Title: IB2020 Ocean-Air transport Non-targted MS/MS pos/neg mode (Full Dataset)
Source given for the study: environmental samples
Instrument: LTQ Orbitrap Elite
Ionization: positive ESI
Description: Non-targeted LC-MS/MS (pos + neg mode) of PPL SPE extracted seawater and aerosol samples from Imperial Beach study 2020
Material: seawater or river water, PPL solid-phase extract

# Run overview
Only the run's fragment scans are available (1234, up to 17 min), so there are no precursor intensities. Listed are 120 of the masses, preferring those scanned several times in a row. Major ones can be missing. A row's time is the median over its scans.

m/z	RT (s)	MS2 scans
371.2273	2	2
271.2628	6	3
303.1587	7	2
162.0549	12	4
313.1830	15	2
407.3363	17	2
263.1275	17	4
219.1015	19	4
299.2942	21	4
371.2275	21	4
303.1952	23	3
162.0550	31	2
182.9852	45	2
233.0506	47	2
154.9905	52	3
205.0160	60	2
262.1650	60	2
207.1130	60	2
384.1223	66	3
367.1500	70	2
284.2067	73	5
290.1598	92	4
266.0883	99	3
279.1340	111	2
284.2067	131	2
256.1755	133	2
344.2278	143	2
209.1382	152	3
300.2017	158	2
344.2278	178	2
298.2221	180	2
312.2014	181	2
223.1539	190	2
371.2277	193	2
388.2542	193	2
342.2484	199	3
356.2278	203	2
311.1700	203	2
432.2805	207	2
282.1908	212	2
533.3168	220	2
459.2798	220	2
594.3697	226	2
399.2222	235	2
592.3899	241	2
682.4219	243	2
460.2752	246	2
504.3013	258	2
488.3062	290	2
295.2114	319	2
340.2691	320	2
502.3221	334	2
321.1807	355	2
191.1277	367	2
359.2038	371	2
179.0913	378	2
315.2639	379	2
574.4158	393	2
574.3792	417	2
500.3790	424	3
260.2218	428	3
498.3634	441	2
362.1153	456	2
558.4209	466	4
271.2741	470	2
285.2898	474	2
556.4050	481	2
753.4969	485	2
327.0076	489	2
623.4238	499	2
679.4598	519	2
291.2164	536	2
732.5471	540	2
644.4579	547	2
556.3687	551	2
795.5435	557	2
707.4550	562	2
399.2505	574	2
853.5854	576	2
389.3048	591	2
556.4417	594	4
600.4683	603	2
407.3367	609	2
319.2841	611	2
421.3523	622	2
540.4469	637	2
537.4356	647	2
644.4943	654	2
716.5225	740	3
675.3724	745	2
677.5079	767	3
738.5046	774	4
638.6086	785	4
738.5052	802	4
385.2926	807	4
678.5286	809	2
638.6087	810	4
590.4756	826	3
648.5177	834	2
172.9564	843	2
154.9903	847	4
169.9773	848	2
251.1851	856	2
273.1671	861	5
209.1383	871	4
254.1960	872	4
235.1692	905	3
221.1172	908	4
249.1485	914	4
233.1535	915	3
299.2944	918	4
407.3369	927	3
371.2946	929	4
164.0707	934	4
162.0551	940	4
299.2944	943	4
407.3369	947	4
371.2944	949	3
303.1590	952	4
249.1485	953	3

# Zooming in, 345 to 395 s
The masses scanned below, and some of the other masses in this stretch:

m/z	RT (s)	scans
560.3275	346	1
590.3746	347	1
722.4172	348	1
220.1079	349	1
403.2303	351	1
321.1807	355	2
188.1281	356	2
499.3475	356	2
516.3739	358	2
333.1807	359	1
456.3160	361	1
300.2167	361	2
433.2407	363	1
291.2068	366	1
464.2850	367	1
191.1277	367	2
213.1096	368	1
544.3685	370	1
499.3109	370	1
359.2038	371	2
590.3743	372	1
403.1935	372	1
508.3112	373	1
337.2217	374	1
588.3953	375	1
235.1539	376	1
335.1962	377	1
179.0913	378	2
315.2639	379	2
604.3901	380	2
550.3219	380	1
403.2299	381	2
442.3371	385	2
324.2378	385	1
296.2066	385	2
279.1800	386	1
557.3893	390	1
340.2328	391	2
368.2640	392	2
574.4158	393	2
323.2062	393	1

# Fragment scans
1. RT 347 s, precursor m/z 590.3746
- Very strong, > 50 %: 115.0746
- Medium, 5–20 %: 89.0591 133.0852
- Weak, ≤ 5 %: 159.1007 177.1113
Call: Likely formula C26H52O13 ([M+NH4]+, ion C26H56NO13+). Estimated probability 0.96.
Structure candidates for C26H52O13 [M+NH4]+, most likely first:
  CCCC(=O)OCCOCCOCCOCCOCCOCCOCCOCCOCCOCCOCCO: 0.34
  C=COCCOCCOCCOCCOCCOCCOCCOCCOCCOCCOCCOCCO: 0.09
  CC(C)C(=O)OCCOCCOCCOCCOCCOCCOCCOCCOCCOCCOCCO (in silico): 0.04
  not listed: 0.53
Fragment ions:
  89.0591: C4H9O2+
  115.0746: C6H11O2+

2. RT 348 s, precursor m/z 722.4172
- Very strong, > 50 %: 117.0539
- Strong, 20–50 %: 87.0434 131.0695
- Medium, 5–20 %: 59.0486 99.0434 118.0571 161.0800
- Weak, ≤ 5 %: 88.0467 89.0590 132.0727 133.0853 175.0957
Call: Tentatively COC(=O)CCOCCOCCOCCOCCOCCOCCOCCOCCOCCOCCOCCOCCOCC(=O)OC or a related isomer (C31H60O17, [M+NH4]+). Estimated probability 0.51. Class: Carboxylic acids and derivatives.
Structure candidates for C31H60O17 [M+NH4]+, most likely first:
  COC(=O)CCOCCOCCOCCOCCOCCOCCOCCOCCOCCOCCOCCOCCOCC(=O)OC: 0.28
  COC(=O)CCOCCOCCOCCOCCOCCOCCOCCOCCOCCOCCOCCOCCOCCC(=O)O: 0.22
  not listed: 0.50
Fragment ions:
  59.0486: C3H7O+
  87.0434: C4H7O2+
  99.0434: C5H7O2+
  117.0539: C5H9O3+
  131.0695: C6H11O3+
  161.0800: C7H13O4+

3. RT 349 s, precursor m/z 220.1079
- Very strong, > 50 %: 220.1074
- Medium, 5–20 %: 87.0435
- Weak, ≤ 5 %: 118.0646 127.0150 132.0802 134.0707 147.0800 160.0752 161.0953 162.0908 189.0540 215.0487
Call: Likely formula C11H13N3O2 ([M+H]+, ion C11H14N3O2+). Estimated probability 0.77.
Fragment ions:
  87.0435: C4H7O2+
  118.0646: C8H8N+
  132.0802: C9H10N+ loss of C2H4N2O2
  134.0707: C7H8N3+ loss of C4H6O2
  147.0800: C10H11O+ loss of CH3N3O
  160.0752: C10H10NO+ loss of CH4N2O
  162.0908: C10H12NO+ loss of CH2N2O
  220.1074: C11H14N3O2+ (precursor)

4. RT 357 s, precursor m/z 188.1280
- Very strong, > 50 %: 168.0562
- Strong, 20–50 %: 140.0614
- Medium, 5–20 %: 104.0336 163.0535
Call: Ion formula probably C9H18NO3+. This scan alone may not settle the call.

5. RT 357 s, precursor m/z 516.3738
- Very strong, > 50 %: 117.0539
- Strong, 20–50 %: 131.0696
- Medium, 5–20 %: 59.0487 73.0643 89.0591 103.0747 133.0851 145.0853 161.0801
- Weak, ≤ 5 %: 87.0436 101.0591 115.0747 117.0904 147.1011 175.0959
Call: Likely formula C24H50O10 ([M+NH4]+, ion C24H54NO10+). Estimated probability 0.86. Class: Organooxygen compounds.
Fragment ions:
  59.0487: C3H7O+
  73.0643: C4H9O+
  89.0591: C4H9O2+
  103.0747: C5H11O2+
  117.0539: C5H9O3+
  131.0696: C6H11O3+
  145.0853: C7H13O3+
  161.0801: C7H13O4+

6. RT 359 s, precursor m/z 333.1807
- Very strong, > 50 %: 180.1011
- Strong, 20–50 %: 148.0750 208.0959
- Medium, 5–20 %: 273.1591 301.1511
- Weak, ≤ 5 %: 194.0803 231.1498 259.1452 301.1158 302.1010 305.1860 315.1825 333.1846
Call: Likely formula C18H24N2O4 ([M+H]+, ion C18H25N2O4+). Estimated probability 0.94.
Fragment ions:
  148.0750: C9H10NO+
  180.1011: C10H14NO2+
  208.0959: C11H14NO3+
  273.1591: C16H21N2O2+ loss of C2H4O2

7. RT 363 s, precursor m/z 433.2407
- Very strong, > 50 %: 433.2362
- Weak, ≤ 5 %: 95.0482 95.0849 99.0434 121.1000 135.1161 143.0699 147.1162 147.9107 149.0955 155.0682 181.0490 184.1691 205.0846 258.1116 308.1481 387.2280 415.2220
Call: Ion formula probably C19H38NaO9+. Another ion of the same compound would help confirm this.

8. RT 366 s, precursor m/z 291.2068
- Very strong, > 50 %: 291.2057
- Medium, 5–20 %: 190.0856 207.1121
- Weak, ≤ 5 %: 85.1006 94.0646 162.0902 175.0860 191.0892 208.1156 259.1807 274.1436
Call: Likely formula C17H26N2O2 ([M+H]+, ion C17H27N2O2+). Estimated probability 0.88.
Fragment ions:
  85.1006: C6H13+
  94.0646: C6H8N+
  175.0860: C10H11N2O+
  190.0856: C11H12NO2+
  207.1121: C11H15N2O2+ loss of C6H12
  291.2057: C17H27N2O2+ (precursor)

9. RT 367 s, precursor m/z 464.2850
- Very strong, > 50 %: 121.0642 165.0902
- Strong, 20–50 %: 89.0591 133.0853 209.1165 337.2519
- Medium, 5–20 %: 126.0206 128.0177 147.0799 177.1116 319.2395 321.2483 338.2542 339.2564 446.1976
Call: Tentatively OCCOCCOCCOCCOCCOCCOCCOCCOc1ccccc1 (C22H38O9, [M+NH4]+). Estimated probability 0.65.
Structure candidates for C22H38O9 [M+NH4]+, most likely first:
  OCCOCCOCCOCCOCCOCCOCCOCCOc1ccccc1: 0.65
  not listed: 0.35
Fragment ions:
  89.0591: C4H9O2+
  121.0642: C8H9O+
  147.0799: C10H11O+
  165.0902: C10H13O2+
  177.1116: C8H17O4+
  209.1165: C12H17O3+

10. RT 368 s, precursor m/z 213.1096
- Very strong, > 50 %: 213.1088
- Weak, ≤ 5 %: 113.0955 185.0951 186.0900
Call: Composition C9H18NaO4+; not identified further. Another ion of the same compound would help confirm this.

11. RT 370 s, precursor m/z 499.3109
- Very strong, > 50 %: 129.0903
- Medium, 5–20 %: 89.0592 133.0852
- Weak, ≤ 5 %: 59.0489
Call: Composition C23H47O11+; not identified further. Estimated probability 0.99.
Fragment ions:
  89.0592: C4H9O2+
  129.0903: C7H13O2+

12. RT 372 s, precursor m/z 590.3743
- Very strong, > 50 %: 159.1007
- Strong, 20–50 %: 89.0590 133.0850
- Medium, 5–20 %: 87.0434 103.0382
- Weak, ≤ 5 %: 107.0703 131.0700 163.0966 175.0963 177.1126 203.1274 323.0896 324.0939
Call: Likely formula C26H52O13 ([M+NH4]+, ion C26H56NO13+). Estimated probability 0.99. Class: Carboxylic acids and derivatives.
Structure candidates for C26H52O13 [M+NH4]+, most likely first:
  CCCCOC(=O)COCCOCCOCCOCCOCCOCCOCCOCCOCCOCCO (in silico): 0.14
  not listed: 0.86
Fragment ions:
  87.0434: C4H7O2+
  89.0590: C4H9O2+
  103.0382: C4H7O3+
  131.0700: C6H11O3+
  159.1007: C8H15O3+

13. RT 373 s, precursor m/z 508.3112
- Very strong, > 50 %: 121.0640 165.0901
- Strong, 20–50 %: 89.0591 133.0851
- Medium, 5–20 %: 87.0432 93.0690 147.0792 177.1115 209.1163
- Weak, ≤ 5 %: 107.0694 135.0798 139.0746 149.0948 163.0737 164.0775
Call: [M+NH4]+ of C24H42O10, probably OCCOCCOCCOCCOCCOCCOCCOCCOCCOc1ccccc1. Estimated probability 0.76. Class: Phenol ethers.
Structure candidates for C24H42O10 [M+NH4]+, most likely first:
  OCCOCCOCCOCCOCCOCCOCCOCCOCCOc1ccccc1: 0.76
  not listed: 0.24
Fragment ions:
  87.0432: C4H7O2+
  89.0591: C4H9O2+ (piece *CCOCCO)
  93.0690: C7H9+
  121.0640: C8H9O+ (piece *CCOc1ccccc1)
  147.0792: C10H11O+
  149.0948: C10H13O+
  165.0901: C10H13O2+ (piece *CCOCCOc1ccccc1)
  177.1115: C8H17O4+ (piece *CCOCCOCCOCCO)
  209.1163: C12H17O3+ (piece *CCOCCOCCOc1ccccc1)

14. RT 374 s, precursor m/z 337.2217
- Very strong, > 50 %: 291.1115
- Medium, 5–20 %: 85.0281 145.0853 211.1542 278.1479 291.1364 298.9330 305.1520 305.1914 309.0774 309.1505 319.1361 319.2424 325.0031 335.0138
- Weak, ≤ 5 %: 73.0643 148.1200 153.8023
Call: Precursor loses C3H9N to 278.1479. Fragments with one fitting formula: 145.0853 C7H13O3+, 85.0281 C4H5O2+.

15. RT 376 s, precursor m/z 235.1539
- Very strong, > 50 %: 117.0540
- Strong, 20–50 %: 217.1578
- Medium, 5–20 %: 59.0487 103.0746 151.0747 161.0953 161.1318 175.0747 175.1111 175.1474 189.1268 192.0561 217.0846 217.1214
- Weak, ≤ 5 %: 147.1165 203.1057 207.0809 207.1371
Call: Tentatively methyl 2-[2-(2-butoxyethoxy)ethoxy]acetate, CCCCOCCOCCOCC(=O)OC or a related isomer (C11H22O5, [M+H]+). Estimated probability 0.50.
Structure candidates for C11H22O5 [M+H]+, most likely first:
  methyl 2-[2-(2-butoxyethoxy)ethoxy]acetate, CCCCOCCOCCOCC(=O)OC: 0.38
  not listed: 0.62
Fragment ions:
  59.0487: C3H7O+
  103.0746: C5H11O2+
  117.0540: C5H9O3+
  151.0747: C9H11O2+

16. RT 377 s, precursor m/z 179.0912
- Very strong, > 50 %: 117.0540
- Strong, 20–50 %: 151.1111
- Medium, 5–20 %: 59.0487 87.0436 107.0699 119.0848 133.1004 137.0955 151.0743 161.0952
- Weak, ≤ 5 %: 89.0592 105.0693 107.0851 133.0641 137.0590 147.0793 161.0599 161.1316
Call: Tentative formulas, best first: C7H15O5+, score 0.24. Fragments with one fitting formula: 117.0540 C5H9O3+, 107.0699 C4H11O3+, 87.0436 C4H7O2+, 59.0487 C3H7O+.

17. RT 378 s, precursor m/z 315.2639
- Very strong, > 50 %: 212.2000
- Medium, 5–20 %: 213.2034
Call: Composition C17H35N2O3+; not identified further. Estimated probability 0.91.
Structure candidates, most likely first:
  carboxymethyl-[3-(decanoylamino)propyl]-dimethylazanium, CCCCCCCCCC(=O)NCCC[N+](C)(C)CC(=O)O as [M]+: 0.11
  2-[3-(decanoylamino)propyl-dimethylazaniumyl]acetate, CCCCCCCCCC(=O)NCCC[N+](C)(C)CC(=O)[O-] as [M+H]+: 0.06
  not listed: 0.83
Fragment ions:
  212.2000: C13H26NO+

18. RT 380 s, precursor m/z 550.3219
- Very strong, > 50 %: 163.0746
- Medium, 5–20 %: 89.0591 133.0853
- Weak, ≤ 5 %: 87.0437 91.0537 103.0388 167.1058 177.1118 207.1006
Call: Likely formula C26H44O11 ([M+NH4]+, ion C26H48NO11+). Estimated probability 0.99. Class: Benzene and substituted derivatives.
Structure candidates for C26H44O11 [M+NH4]+, most likely first:
  O=C(Cc1ccccc1)OCCOCCOCCOCCOCCOCCOCCOCCOCCO (in silico): 0.21
  not listed: 0.79
Fragment ions:
  89.0591: C4H9O2+
  163.0746: C10H11O2+
  167.1058: C10H15O2+

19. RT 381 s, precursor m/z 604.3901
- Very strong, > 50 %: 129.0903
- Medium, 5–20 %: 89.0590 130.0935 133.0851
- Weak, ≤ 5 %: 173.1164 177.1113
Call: Likely formula C27H54O13 ([M+NH4]+, ion C27H58NO13+). Estimated probability 0.98.
Structure candidates for C27H54O13 [M+NH4]+, most likely first:
  CCC(C)C(=O)OCCOCCOCCOCCOCCOCCOCCOCCOCCOCCOCCO: 0.23
  CC(C)CC(=O)OCCOCCOCCOCCOCCOCCOCCOCCOCCOCCOCCO (in silico): 0.06
  CCCCC(=O)OCCOCCOCCOCCOCCOCCOCCOCCOCCOCCOCCO (in silico): 0.05
  not listed: 0.66
Fragment ions:
  89.0590: C4H9O2+
  129.0903: C7H13O2+

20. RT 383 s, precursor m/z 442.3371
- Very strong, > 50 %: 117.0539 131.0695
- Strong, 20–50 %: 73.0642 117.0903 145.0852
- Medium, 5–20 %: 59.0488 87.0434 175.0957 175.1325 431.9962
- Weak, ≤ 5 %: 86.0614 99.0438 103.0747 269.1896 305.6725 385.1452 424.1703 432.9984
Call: Tentatively PPG (7), CC(O)COC(C)COC(C)COC(C)COC(C)COC(C)COC(C)CO (C21H44O8, [M+NH4]+). Estimated probability 0.63.
Structure candidates for C21H44O8 [M+NH4]+, most likely first:
  PPG (7), CC(O)COC(C)COC(C)COC(C)COC(C)COC(C)COC(C)CO: 0.63
  not listed: 0.37
Fragment ions:
  59.0488: C3H7O+
  73.0642: C4H9O+
  87.0434: C4H7O2+
  117.0539: C5H9O3+
  117.0903: C6H13O2+
  131.0695: C6H11O3+
  145.0852: C7H13O3+
  175.0957: C8H15O4+
  175.1325: C9H19O3+

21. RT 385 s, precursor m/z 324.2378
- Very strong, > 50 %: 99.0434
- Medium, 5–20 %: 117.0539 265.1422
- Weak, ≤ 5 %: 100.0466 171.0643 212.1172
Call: Ion formula probably C15H34NO6+. Estimated probability 0.51.
Fragment ions:
  99.0434: C5H7O2+
  117.0539: C5H9O3+

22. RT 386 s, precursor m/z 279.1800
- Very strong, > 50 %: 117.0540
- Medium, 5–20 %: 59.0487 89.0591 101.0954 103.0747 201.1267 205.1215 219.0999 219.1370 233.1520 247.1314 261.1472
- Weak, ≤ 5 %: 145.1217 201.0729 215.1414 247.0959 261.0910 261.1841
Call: Tentatively methyl 2-[2-[2-(2-butoxyethoxy)ethoxy]ethoxy]acetate, CCCCOCCOCCOCCOCC(=O)OC (C13H26O6, [M+H]+). Estimated probability 0.51.
Structure candidates for C13H26O6 [M+H]+, most likely first:
  methyl 2-[2-[2-(2-butoxyethoxy)ethoxy]ethoxy]acetate, CCCCOCCOCCOCCOCC(=O)OC: 0.51
  CCCCOCCOCCOCCOC(=O)COC (in silico): 0.03
  not listed: 0.46
Fragment ions:
  59.0487: C3H7O+
  89.0591: C4H9O2+
  101.0954: C6H13O+
  103.0747: C5H11O2+
  117.0540: C5H9O3+
  145.1217: C8H17O2+

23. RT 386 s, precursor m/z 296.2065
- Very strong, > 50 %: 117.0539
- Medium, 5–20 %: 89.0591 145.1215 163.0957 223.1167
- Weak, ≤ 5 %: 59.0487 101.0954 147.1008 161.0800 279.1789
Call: Comes out with scan 22, and together they fit one molecule, C13H26O6, as [M+H]+ there and [M+NH4]+ here. Tentatively methyl 2-[2-[2-(2-butoxyethoxy)ethoxy]ethoxy]acetate, CCCCOCCOCCOCCOCC(=O)OC (C13H26O6, [M+NH4]+). Estimated probability 0.66.
Structure candidates for C13H26O6 [M+NH4]+, most likely first:
  methyl 2-[2-[2-(2-butoxyethoxy)ethoxy]ethoxy]acetate, CCCCOCCOCCOCCOCC(=O)OC: 0.66
  not listed: 0.34
Fragment ions:
  89.0591: C4H9O2+
  117.0539: C5H9O3+
  145.1215: C8H17O2+
  161.0800: C7H13O4+
  163.0957: C7H15O4+
  223.1167: C9H19O6+ loss of C4H11N

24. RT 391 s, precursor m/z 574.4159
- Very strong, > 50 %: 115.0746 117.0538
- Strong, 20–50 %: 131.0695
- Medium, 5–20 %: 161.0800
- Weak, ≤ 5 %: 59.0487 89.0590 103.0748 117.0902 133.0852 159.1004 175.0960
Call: Likely formula C27H56O11 ([M+NH4]+, ion C27H60NO11+). Estimated probability 0.80.
Fragment ions:
  59.0487: C3H7O+
  115.0746: C6H11O2+
  117.0538: C5H9O3+
  131.0695: C6H11O3+
  161.0800: C7H13O4+

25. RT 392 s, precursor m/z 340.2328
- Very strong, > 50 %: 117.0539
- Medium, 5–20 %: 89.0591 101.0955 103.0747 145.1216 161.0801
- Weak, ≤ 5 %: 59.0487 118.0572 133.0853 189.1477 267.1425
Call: [M+NH4]+ of C15H30O7, probably CCCCOCCOCCOCCOCCOCC(=O)OC. Estimated probability 0.73. Class: Carboxylic acids and derivatives.
Structure candidates for C15H30O7 [M+NH4]+, most likely first:
  CCCCOCCOCCOCCOCCOCC(=O)OC: 0.73
  not listed: 0.27
Fragment ions:
  89.0591: C4H9O2+
  101.0955: C6H13O+ (piece *CCOCCCC)
  103.0747: C5H11O2+
  117.0539: C5H9O3+ (piece *CCOCC(=O)OC)
  145.1216: C8H17O2+ (piece *CCOCCOCCCC)
  161.0801: C7H13O4+ (piece *CCOCCOCC(=O)OC)

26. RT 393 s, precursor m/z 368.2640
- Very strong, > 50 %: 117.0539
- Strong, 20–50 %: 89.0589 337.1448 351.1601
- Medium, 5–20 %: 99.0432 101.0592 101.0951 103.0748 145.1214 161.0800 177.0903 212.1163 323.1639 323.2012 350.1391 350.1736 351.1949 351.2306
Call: Likely formula C17H34O7 ([M+NH4]+, ion C17H38NO7+). Estimated probability 0.95.
Structure candidates for C17H34O7 [M+NH4]+, most likely first:
  CCCCOCCOCCOCCOCCOCCC(=O)OCC: 0.32
  CCCCCCOCCOCCOCCOCCOCC(=O)OC: 0.20
  not listed: 0.48
Fragment ions:
  89.0589: C4H9O2+
  99.0432: C5H7O2+
  101.0592: C5H9O2+
  101.0951: C6H13O+
  103.0748: C5H11O2+
  117.0539: C5H9O3+
  145.1214: C8H17O2+
  161.0800: C7H13O4+
  177.0903: C11H13O2+

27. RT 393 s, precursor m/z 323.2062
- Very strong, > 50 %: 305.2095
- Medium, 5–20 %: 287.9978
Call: Composition C15H31O7+; not identified further. Another ion of the same compound would help confirm this.

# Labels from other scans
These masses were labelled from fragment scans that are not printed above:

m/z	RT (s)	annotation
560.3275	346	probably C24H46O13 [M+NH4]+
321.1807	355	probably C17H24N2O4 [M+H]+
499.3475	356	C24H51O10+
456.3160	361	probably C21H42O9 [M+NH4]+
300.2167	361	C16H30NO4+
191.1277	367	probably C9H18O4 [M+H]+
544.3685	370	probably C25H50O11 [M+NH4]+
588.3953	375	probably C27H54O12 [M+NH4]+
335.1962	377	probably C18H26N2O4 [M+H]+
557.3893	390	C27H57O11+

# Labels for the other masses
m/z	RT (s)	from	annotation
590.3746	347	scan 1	probably C26H52O13 [M+NH4]+, in a PEG-type series, so probably a contaminant
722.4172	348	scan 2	tentatively COC(=O)CCOCCOCCOCCOCCOCCOCCOCCOCCOCCOCCOCCOCCOCC(=O)OC or an isomer, C31H60O17 [M+NH4]+, usually a lab contaminant
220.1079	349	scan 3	probably C11H13N3O2 [M+H]+
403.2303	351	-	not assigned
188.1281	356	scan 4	tentatively C9H18NO3+
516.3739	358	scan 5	probably C24H50O10 [M+NH4]+
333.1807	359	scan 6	probably C18H24N2O4 [M+H]+
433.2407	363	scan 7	tentatively C19H38NaO9+
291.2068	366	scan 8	probably C17H26N2O2 [M+H]+
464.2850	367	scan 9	tentatively OCCOCCOCCOCCOCCOCCOCCOCCOc1ccccc1, C22H38O9 [M+NH4]+, usually a lab contaminant
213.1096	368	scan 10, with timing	probably [M+Na]+ of the molecule that gives 191.1277 (C9H18O4)
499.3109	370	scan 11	C23H47O11+
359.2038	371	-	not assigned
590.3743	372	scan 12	probably C26H52O13 [M+NH4]+, in a PEG-type series, so probably a contaminant
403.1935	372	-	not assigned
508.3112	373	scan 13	likely OCCOCCOCCOCCOCCOCCOCCOCCOCCOc1ccccc1, C24H42O10 [M+NH4]+, usually a lab contaminant
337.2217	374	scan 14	not assigned
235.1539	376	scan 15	tentatively methyl 2-[2-(2-butoxyethoxy)ethoxy]acetate or an isomer, C11H22O5 [M+H]+, usually a lab contaminant
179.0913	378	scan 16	not assigned
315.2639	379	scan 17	C17H35N2O3+
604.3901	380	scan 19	probably C27H54O13 [M+NH4]+
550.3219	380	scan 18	probably C26H44O11 [M+NH4]+
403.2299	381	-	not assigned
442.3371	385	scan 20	tentatively PPG (7), C21H44O8 [M+NH4]+, usually a lab contaminant
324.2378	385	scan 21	tentatively C15H34NO6+
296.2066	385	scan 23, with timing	probably [M+NH4]+ of the molecule that gives 279.1800 (C13H26O6), usually a lab contaminant
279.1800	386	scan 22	tentatively methyl 2-[2-[2-(2-butoxyethoxy)ethoxy]ethoxy]acetate, C13H26O6 [M+H]+, usually a lab contaminant
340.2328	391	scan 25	likely CCCCOCCOCCOCCOCCOCC(=O)OC, C15H30O7 [M+NH4]+, usually a lab contaminant
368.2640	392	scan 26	probably C17H34O7 [M+NH4]+
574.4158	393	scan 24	probably C27H56O11 [M+NH4]+
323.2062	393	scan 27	probably C15H31O7+

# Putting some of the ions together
- At 367 s, 2 masses probably come from one molecule, C9H18O4: 191.1277 [M+H]+ and 213.1096 [M+Na]+.
- At 386 s, 2 masses probably come from one molecule, tentatively methyl 2-[2-[2-(2-butoxyethoxy)ethoxy]ethoxy]acetate (C13H26O6), usually a lab contaminant: 279.1800 [M+H]+ and 296.2066 [M+NH4]+.